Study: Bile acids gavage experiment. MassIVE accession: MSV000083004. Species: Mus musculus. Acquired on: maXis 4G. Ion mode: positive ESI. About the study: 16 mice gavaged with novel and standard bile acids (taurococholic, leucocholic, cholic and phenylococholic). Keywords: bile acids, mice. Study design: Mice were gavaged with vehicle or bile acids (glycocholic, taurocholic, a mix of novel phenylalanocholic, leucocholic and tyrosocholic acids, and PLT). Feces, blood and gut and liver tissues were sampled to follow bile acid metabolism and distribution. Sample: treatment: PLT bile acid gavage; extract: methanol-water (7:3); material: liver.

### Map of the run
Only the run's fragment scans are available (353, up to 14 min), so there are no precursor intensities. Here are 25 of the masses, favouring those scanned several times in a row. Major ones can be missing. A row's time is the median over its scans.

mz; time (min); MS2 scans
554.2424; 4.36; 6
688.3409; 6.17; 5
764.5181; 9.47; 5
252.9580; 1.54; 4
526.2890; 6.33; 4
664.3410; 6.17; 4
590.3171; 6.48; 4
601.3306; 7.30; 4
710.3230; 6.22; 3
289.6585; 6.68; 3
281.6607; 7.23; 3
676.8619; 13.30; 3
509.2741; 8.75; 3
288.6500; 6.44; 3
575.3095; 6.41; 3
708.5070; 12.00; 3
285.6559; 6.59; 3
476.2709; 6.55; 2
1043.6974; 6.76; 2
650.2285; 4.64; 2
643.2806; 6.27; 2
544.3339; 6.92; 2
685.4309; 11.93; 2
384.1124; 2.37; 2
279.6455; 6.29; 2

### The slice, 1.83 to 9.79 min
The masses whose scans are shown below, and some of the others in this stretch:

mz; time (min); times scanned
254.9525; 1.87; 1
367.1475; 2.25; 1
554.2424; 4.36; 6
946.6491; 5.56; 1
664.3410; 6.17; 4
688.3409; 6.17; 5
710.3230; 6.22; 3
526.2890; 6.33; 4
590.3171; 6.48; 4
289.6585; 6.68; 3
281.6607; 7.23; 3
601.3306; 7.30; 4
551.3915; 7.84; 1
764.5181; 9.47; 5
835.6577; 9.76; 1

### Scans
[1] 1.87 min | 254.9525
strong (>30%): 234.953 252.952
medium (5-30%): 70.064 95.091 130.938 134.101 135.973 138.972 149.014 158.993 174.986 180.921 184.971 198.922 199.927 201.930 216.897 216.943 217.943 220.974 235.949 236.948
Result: Reads as inorganic or metal-containing ion. A better scan would help confirm this.

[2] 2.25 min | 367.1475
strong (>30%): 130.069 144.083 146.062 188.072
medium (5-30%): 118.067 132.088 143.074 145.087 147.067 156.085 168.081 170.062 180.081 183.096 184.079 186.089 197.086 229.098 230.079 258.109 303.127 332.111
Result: Composition C17H23N2O7+; not identified further. A better scan would help confirm this. Much of the strong signal is not assigned to this ion.

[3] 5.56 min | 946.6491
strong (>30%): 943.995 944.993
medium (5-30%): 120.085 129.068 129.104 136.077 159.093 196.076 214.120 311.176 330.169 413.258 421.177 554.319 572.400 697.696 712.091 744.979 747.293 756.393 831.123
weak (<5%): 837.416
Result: Ion formula probably C54H92NO12+. Another ion of the same compound would help confirm this. Much of the strong signal is not assigned to this ion.

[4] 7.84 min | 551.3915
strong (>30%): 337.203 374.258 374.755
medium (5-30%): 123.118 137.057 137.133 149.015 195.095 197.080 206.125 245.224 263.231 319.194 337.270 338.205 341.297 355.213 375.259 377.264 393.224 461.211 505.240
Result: Small ions: 137.133 C10H17+, 123.118 C9H15+.

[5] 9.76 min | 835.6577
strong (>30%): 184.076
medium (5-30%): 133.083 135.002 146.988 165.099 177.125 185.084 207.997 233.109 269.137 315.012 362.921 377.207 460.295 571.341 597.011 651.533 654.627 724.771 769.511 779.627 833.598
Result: A weak lead: SM 44:5;O2, C49H91N2O6P, [M+H]+. A better scan would help confirm this.
Assigned peaks: 177.125: C7H17N2O3+ | 184.076: C12H10NO+

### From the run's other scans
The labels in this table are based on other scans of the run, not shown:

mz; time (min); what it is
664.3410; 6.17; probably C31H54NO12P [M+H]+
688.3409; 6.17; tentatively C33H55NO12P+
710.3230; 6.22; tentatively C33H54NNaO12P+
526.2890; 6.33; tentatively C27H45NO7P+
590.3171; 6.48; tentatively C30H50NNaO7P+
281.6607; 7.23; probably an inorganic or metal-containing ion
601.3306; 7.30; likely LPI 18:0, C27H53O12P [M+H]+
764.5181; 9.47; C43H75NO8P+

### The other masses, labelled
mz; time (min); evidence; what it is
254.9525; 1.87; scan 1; probably an inorganic or metal-containing ion
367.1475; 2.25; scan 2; probably C17H23N2O7+ (the spectrum may be mixed)
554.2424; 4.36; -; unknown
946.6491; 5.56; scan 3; tentatively C54H92NO12+ (the spectrum may be mixed)
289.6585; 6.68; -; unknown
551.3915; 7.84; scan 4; unknown
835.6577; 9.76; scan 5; tentatively SM 44:5;O2, C49H91N2O6P [M+H]+